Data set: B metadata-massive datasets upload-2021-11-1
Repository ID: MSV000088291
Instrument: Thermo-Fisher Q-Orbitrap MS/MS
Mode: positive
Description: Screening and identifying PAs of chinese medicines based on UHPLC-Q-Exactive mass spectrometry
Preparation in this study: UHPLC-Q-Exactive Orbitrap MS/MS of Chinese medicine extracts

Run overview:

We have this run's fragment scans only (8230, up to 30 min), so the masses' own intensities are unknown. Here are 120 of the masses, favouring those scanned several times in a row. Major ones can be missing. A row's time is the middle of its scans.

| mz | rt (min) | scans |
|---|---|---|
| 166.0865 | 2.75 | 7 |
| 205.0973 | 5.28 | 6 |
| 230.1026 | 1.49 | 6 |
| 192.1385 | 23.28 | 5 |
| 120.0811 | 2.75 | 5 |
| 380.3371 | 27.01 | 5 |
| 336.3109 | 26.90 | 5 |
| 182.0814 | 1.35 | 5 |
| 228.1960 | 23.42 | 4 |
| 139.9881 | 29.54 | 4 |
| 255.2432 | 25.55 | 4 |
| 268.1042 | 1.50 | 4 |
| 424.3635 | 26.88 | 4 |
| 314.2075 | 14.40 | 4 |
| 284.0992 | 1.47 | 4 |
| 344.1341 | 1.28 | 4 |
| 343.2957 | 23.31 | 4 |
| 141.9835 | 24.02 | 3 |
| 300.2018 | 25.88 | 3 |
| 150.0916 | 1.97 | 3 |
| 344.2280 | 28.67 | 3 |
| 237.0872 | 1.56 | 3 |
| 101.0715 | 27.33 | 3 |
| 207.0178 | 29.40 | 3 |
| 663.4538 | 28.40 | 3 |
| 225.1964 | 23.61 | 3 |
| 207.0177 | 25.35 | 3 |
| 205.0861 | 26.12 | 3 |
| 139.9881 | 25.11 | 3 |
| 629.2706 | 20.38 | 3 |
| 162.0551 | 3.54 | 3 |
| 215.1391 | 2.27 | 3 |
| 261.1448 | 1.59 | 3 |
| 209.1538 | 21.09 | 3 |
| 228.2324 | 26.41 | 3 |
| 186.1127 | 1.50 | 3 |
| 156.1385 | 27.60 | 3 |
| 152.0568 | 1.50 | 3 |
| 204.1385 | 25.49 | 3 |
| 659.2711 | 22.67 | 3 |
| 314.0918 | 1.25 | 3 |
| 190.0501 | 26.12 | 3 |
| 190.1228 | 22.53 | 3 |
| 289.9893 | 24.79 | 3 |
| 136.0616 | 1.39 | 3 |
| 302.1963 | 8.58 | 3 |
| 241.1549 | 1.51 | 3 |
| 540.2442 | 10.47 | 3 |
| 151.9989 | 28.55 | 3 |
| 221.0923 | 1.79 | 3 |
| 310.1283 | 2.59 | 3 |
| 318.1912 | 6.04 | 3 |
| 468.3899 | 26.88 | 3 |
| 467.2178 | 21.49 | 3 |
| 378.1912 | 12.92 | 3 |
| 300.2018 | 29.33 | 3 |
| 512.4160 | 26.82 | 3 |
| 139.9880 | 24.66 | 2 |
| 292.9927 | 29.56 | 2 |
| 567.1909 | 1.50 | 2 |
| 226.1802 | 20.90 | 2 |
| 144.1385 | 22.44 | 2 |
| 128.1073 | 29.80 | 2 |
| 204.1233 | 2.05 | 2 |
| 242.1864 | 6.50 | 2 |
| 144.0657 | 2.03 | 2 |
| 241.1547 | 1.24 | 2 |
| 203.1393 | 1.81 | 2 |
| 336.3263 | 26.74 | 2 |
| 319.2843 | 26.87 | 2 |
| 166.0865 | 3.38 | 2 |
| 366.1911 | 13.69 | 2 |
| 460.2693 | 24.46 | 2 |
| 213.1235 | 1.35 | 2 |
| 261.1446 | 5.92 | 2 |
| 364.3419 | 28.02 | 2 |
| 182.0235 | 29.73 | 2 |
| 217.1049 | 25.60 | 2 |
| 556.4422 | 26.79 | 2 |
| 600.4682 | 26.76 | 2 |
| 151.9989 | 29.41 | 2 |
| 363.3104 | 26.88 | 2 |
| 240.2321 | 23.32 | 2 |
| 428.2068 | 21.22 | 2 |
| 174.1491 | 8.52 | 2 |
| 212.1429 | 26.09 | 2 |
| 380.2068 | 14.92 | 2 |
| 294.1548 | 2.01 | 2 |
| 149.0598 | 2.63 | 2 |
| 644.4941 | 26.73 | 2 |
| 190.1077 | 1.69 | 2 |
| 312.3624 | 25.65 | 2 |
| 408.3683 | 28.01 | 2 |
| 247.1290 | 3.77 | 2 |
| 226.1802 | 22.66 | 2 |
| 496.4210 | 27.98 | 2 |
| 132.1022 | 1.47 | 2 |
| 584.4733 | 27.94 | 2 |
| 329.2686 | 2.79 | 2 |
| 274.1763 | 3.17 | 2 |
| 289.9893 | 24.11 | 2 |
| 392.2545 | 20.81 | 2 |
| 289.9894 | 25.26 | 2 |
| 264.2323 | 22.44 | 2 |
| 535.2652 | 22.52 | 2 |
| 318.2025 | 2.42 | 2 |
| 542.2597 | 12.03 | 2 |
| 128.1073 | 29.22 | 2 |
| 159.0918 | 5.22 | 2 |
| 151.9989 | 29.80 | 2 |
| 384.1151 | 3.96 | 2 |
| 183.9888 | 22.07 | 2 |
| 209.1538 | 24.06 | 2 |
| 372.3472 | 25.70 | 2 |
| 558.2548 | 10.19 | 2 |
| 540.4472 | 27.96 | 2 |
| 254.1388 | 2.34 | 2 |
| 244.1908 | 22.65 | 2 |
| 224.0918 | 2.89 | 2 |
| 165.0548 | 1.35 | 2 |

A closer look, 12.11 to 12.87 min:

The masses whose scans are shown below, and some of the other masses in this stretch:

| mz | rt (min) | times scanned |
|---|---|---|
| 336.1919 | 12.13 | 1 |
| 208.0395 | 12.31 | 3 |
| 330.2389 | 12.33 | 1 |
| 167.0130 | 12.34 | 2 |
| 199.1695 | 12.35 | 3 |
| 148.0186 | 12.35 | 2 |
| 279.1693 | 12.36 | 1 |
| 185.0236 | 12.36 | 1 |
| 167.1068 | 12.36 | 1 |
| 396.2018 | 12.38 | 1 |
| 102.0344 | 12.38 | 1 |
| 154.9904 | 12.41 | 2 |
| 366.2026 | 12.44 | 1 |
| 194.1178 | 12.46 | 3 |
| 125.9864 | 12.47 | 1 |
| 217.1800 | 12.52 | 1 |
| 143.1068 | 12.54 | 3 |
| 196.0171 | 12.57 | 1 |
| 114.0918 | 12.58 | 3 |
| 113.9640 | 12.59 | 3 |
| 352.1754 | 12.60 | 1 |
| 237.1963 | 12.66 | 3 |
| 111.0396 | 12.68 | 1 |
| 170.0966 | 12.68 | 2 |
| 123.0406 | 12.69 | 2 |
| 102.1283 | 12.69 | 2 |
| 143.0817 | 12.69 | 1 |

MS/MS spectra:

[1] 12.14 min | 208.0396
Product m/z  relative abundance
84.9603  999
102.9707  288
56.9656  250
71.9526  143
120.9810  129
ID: Reads as inorganic or metal-containing ion. Confidence 0.80.

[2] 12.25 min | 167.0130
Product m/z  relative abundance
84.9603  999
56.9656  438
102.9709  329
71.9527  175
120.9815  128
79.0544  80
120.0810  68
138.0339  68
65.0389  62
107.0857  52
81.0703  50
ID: Likely calcium adduct ion: CaC5H7N2O2+. Confidence 0.75.

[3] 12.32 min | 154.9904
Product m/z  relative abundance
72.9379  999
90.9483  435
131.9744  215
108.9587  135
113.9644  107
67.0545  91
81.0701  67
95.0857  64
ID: Likely iron adduct ion: FeC4H7N2O+. Confidence 0.97.

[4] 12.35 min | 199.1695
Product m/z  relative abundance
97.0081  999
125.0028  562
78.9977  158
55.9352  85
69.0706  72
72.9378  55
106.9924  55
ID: Best ion formula, uncertain: C12H23O2+. This ion alone may not settle the call. Much of the strong signal is not assigned to this ion.

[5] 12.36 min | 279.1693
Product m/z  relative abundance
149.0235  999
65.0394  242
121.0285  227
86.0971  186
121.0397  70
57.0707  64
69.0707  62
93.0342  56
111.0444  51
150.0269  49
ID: Ion C15H23N2O3+, likely [M+H]+ of C15H22N2O3; structure open. Confidence 0.94. Class: Carboxylic acids and derivatives.
Peak assignments:
- 57.0707 = C4H9+
- 65.0394 = C5H5+
- 69.0707 = C5H9+
- 86.0971 = C5H12N+ (C10H11NO3 lost)
- 93.0342 = C6H5O+ (C9H18N2O2 lost)
- 111.0444 = C6H7O2+ (C9H16N2O lost)
- 121.0285 = C7H5O2+ (C8H18N2O lost)
- 121.0397 = C6H5N2O+ (C9H18O2 lost)
- 149.0235 = C8H5O3+ (C7H18N2 lost)
Structure candidates for C15H22N2O3 [M+H]+, most likely first:
- 5% H-Leu-Phe-OH, CC(C)CC(N)C(=O)NC(Cc1ccccc1)C(=O)O
- 5% H-Phe-Leu-OH, CC(C)CC(NC(=O)C(N)Cc1ccccc1)C(=O)O
- 90% something else

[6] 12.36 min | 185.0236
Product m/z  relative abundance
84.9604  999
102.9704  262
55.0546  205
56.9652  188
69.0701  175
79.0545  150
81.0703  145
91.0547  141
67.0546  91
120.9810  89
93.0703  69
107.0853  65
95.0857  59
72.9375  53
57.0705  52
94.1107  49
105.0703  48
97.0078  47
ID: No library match. No formula scored well.

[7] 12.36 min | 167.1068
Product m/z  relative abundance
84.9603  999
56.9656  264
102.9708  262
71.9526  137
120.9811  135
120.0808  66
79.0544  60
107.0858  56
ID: Best ion formula, uncertain: C10H15O2+. The call may need more than this one scan. Much of the strong signal is not assigned to this ion.

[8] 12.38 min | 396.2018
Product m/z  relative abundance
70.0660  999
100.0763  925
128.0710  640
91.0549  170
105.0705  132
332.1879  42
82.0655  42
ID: Ion C20H30NO7+, likely [M+H]+ of C20H29NO7; structure open. Confidence 0.91.
Peak assignments:
- 70.0660 = C4H8N+
- 82.0655 = C5H8N+
- 91.0549 = C7H7+
- 100.0763 = C5H10NO+
- 105.0705 = C8H9+
- 128.0710 = C6H10NO2+

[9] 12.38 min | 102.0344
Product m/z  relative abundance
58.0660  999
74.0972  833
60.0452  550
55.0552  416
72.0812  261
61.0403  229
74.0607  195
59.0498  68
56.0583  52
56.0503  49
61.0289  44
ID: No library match. No formula scored well.

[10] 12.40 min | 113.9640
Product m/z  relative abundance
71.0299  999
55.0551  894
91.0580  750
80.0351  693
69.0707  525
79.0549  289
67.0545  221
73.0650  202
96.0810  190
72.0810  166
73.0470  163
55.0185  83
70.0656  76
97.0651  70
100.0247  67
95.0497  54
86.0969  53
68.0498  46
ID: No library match. No formula scored well.

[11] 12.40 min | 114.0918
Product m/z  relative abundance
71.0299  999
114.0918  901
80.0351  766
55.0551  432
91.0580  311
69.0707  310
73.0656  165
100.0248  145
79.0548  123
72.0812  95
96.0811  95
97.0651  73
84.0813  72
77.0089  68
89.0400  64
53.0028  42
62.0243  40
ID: Ion formula C6H12NO+; adduct and structure open. Much of the strong signal is not assigned to this ion.

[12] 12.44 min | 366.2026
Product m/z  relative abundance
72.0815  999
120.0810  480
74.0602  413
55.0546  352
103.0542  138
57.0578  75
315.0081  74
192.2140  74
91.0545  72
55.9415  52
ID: [M+H]+ of C18H27N3O5; a weak lead is Val-Phe-Thr, CC(C)C(N)C(=O)NC(Cc1ccccc1)C(=O)NC(C(=O)O)C(C)O or something close to it. Confidence 0.51.
Peak assignments:
- 55.0546 = C4H7+
- 72.0815 = C4H10N+
- 74.0602 = C3H8NO+
- 91.0545 = C7H7+
- 103.0542 = C8H7+
- 120.0810 = C8H10N+
Structure candidates for C18H27N3O5 [M+H]+, most likely first:
- 27% Val-Phe-Thr, CC(C)C(N)C(=O)NC(Cc1ccccc1)C(=O)NC(C(=O)O)C(C)O
- 20% Val-Thr-Phe, CC(C)C(N)C(=O)NC(C(=O)NC(Cc1ccccc1)C(=O)O)C(C)O
- 4% CC(C)C(N)C(=O)NC(CCO)C(=O)NC(Cc1ccccc1)C(=O)O (in silico)
- 49% something else

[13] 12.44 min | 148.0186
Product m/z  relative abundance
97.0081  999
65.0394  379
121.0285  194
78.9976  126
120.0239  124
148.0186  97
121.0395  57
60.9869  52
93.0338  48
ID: Best ion formula, uncertain: C11H2N+. May be an in-source fragment.

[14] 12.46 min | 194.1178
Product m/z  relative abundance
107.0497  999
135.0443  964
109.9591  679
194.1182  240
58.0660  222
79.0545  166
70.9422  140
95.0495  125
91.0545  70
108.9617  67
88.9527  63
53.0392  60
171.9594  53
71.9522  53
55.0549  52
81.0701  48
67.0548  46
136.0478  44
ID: Ion C11H16NO2+, likely [M+H]+ of C11H15NO2; structure open. Confidence 0.96.
Peak assignments:
- 53.0392 = C4H5+ (C7H11NO2 lost)
- 55.0549 = C4H7+ (C7H9NO2 lost)
- 58.0660 = C3H8N+ (C8H8O2 lost)
- 67.0548 = C5H7+ (C6H9NO2 lost)
- 79.0545 = C6H7+ (C5H9NO2 lost)
- 81.0701 = C6H9+ (C5H7NO2 lost)
- 91.0545 = C7H7+ (C4H9NO2 lost)
- 95.0495 = C6H7O+ (C5H9NO lost)
- 107.0497 = C7H7O+ (C4H9NO lost)
- 135.0443 = C8H7O2+ (C3H9N lost)
- 194.1182 = C11H16NO2+ precursor

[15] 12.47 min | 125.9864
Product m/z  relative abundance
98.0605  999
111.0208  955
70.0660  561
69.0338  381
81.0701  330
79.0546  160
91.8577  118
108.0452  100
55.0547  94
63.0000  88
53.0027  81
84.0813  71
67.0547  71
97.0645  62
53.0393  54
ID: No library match. No formula scored well.

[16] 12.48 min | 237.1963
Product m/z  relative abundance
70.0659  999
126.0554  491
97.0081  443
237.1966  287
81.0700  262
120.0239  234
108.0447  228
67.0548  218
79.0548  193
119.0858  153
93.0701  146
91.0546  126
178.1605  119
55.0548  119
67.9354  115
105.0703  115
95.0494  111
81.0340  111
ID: Best ion formula, uncertain: C14H25N2O+. Confidence 0.54.
Peak assignments:
- 55.0548 = C4H7+ (C10H18N2O lost)
- 67.0548 = C5H7+ (C9H18N2O lost)
- 70.0659 = C4H8N+ (C10H17NO lost)
- 79.0548 = C6H7+ (C8H18N2O lost)
- 81.0340 = C5H5O+ (C9H20N2 lost)
- 81.0700 = C6H9+ (C8H16N2O lost)
- 91.0546 = C7H7+ (C7H18N2O lost)
- 93.0701 = C7H9+ (C7H16N2O lost)
- 95.0494 = C6H7O+ (C8H18N2 lost)
- 105.0703 = C8H9+ (C6H16N2O lost)
- 108.0447 = C6H6NO+ (C8H19N lost)
- 119.0858 = C9H11+ (C5H14N2O lost)
- 237.1966 = C14H25N2O+ precursor

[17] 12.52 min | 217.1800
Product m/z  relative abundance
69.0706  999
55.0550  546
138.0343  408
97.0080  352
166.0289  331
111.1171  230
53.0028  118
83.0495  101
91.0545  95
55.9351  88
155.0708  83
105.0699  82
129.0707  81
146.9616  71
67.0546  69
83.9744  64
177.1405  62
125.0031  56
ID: Ion C12H25O3+, likely [M+H]+ of C12H24O3; structure open. Confidence 0.94.
Peak assignments:
- 53.0028 = C3HO+
- 55.0550 = C4H7+ (C8H18O3 lost)
- 67.0546 = C5H7+
- 69.0706 = C5H9+ (C7H16O3 lost)
- 83.0495 = C5H7O+
- 91.0545 = C7H7+
- 105.0699 = C8H9+
- 111.1171 = C8H15+ (C4H10O3 lost)
Structure candidates for C12H24O3 [M+H]+, most likely first:
- 7% CC(C)C(=O)OCC(C)(C)C(O)C(C)C
- 4% (1-hydroxy-2,2,4-trimethylpentan-3-yl) 2-methylpropanoate, CC(C)C(=O)OC(C(C)C)C(C)(C)CO
- 89% something else

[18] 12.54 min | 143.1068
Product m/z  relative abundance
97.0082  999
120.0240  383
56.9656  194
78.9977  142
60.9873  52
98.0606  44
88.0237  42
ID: Best ion formula, uncertain: C8H15O2+. The call may need more than this one scan. Much of the strong signal is not assigned to this ion.

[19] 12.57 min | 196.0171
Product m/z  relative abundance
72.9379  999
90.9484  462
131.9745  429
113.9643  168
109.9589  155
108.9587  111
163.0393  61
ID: Reads as inorganic or metal-containing ion. Confidence 0.80.

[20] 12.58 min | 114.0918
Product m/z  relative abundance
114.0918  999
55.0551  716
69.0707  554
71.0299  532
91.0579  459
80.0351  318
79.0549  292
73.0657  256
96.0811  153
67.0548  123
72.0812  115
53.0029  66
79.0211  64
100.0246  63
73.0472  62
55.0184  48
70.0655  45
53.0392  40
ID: Ion formula C6H12NO+; adduct and structure open. Confidence 0.99.
Peak assignments:
- 53.0029 = C3HO+
- 53.0392 = C4H5+ (C2H7NO lost)
- 55.0184 = C3H3O+ (C3H9N lost)
- 55.0551 = C4H7+ (C2H5NO lost)
- 67.0548 = C5H7+ (CH5NO lost)
- 69.0707 = C5H9+ (CH3NO lost)
- 70.0655 = C4H8N+ (C2H4O lost)
- 72.0812 = C4H10N+ (C2H2O lost)
- 73.0657 = C4H9O+ (C2H3N lost)
- 79.0549 = C6H7+ (H2O + NH3 lost)
- 96.0811 = C6H10N+ (H2O lost)
- 114.0918 = C6H12NO+ precursor

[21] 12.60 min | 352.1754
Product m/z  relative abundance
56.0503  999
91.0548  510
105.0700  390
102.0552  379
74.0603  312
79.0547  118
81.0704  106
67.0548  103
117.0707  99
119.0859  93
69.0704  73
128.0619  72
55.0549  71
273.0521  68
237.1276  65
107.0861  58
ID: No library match. No formula scored well. Low-mass fragments fit 119.0859 C9H11+, 107.0861 C8H11+, 105.0700 C8H9+, 102.0552 C4H8NO2+, 91.0548 C7H7+, 81.0704 C6H9+, 79.0547 C6H7+, 74.0603 C3H8NO+, 69.0704 C5H9+, 67.0548 C5H7+. Commonly read as 91.0548 (benzyl or tropylium), though other structures fit.

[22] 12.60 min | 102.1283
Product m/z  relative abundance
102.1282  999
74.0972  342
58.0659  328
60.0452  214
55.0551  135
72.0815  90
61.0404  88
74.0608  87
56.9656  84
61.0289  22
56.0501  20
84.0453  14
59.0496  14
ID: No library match. No formula scored well. Precursor loses C2H4 to 74.0972.

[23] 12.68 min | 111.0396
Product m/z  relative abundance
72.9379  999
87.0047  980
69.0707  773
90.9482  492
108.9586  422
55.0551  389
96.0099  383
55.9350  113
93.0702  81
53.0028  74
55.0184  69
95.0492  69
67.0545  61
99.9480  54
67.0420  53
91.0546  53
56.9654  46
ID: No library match. No formula scored well.

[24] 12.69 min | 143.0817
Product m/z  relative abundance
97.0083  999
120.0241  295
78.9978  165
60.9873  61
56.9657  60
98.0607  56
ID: Best ion formula, uncertain: C6H11N2O2+. Much of the strong signal is not assigned to this ion.

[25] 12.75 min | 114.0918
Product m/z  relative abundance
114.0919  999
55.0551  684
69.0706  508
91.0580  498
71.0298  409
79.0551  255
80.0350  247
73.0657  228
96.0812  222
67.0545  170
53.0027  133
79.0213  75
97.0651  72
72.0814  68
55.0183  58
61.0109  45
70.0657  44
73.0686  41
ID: Ion formula C6H12NO+; adduct and structure open. Confidence 0.99.
Peak assignments:
- 53.0027 = C3HO+
- 55.0183 = C3H3O+ (C3H9N lost)
- 55.0551 = C4H7+ (C2H5NO lost)
- 67.0545 = C5H7+ (CH5NO lost)
- 69.0706 = C5H9+ (CH3NO lost)
- 70.0657 = C4H8N+ (C2H4O lost)
- 72.0814 = C4H10N+ (C2H2O lost)
- 73.0657 = C4H9O+ (C2H3N lost)
- 79.0551 = C6H7+ (H2O + NH3 lost)
- 96.0812 = C6H10N+ (H2O lost)
- 97.0651 = C6H9O+ (NH3 lost)
- 114.0919 = C6H12NO+ precursor

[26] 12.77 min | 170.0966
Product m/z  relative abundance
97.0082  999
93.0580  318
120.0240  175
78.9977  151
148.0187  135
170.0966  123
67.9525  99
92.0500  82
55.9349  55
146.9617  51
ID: Ion formula C12H12N+; adduct and structure open.

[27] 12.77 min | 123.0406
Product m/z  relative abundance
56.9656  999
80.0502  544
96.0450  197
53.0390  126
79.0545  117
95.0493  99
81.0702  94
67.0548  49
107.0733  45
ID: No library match. No formula scored well. Low-mass fragments fit 53.0390 C4H5+.

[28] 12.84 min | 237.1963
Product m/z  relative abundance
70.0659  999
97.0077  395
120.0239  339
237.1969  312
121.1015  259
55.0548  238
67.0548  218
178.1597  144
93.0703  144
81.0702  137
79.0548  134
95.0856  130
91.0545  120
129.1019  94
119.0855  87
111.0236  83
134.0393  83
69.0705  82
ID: Best ion formula, uncertain: C14H25N2O+. Confidence 0.54.
Peak assignments:
- 55.0548 = C4H7+ (C10H18N2O lost)
- 67.0548 = C5H7+ (C9H18N2O lost)
- 69.0705 = C5H9+ (C9H16N2O lost)
- 70.0659 = C4H8N+ (C10H17NO lost)
- 79.0548 = C6H7+ (C8H18N2O lost)
- 81.0702 = C6H9+ (C8H16N2O lost)
- 91.0545 = C7H7+ (C7H18N2O lost)
- 93.0703 = C7H9+ (C7H16N2O lost)
- 95.0856 = C7H11+ (C7H14N2O lost)
- 119.0855 = C9H11+ (C5H14N2O lost)
- 121.1015 = C9H13+ (C5H12N2O lost)
- 129.1019 = C6H13N2O+ (C8H12 lost)
- 178.1597 = C12H20N+ (C2H5NO lost)
- 237.1969 = C14H25N2O+ precursor

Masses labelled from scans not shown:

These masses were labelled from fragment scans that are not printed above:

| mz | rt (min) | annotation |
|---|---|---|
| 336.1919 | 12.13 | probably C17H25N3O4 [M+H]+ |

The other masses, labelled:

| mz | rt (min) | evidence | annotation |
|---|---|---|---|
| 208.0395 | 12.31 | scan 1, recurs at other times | probably an inorganic or metal-containing ion (perhaps background, or a peak's tail) |
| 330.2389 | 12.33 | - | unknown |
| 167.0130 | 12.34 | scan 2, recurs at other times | probably a calcium adduct ion (perhaps background, or a peak's tail) |
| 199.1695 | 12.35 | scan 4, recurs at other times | tentatively C12H23O2+ (the spectrum may be mixed) (perhaps background, or a peak's tail) |
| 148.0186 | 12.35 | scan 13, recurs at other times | tentatively C11H2N+ (perhaps background, or a peak's tail) |
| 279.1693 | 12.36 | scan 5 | probably C15H22N2O3 [M+H]+ |
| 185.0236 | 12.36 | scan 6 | unknown |
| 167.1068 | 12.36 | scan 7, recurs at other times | tentatively C10H15O2+ (the spectrum may be mixed) (perhaps background, or a peak's tail) |
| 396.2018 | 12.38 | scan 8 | probably C20H29NO7 [M+H]+ |
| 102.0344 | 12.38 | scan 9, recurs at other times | unknown (perhaps background, or a peak's tail) |
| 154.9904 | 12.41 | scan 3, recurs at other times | probably an iron adduct ion (perhaps background, or a peak's tail) |
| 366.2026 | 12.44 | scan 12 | tentatively Val-Phe-Thr or an isomer, C18H27N3O5 [M+H]+ |
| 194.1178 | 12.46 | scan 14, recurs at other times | probably C11H15NO2 [M+H]+ (perhaps background, or a peak's tail) |
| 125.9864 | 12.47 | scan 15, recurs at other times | unknown (perhaps background, or a peak's tail) |
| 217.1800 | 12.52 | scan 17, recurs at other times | probably C12H24O3 [M+H]+ (perhaps background, or a peak's tail) |
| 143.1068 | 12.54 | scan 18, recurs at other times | tentatively C8H15O2+ (the spectrum may be mixed) (perhaps background, or a peak's tail) |
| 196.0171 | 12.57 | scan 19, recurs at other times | probably an inorganic or metal-containing ion (perhaps background, or a peak's tail) |
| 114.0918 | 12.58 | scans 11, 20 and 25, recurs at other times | probably C6H12NO+ (the spectrum may be mixed) (perhaps background, or a peak's tail) |
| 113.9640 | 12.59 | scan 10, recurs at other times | unknown (perhaps background, or a peak's tail) |
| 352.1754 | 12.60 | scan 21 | unknown |
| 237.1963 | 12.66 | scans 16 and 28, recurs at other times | tentatively C14H25N2O+ (perhaps background, or a peak's tail) |
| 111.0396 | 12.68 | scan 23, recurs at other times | unknown (perhaps background, or a peak's tail) |
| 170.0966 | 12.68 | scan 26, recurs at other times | probably C12H12N+ (perhaps background, or a peak's tail) |
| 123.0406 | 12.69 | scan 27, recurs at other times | unknown (perhaps background, or a peak's tail) |
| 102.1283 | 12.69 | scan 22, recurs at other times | unknown (perhaps background, or a peak's tail) |
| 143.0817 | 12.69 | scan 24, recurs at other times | tentatively C6H11N2O2+ (the spectrum may be mixed) (perhaps background, or a peak's tail) |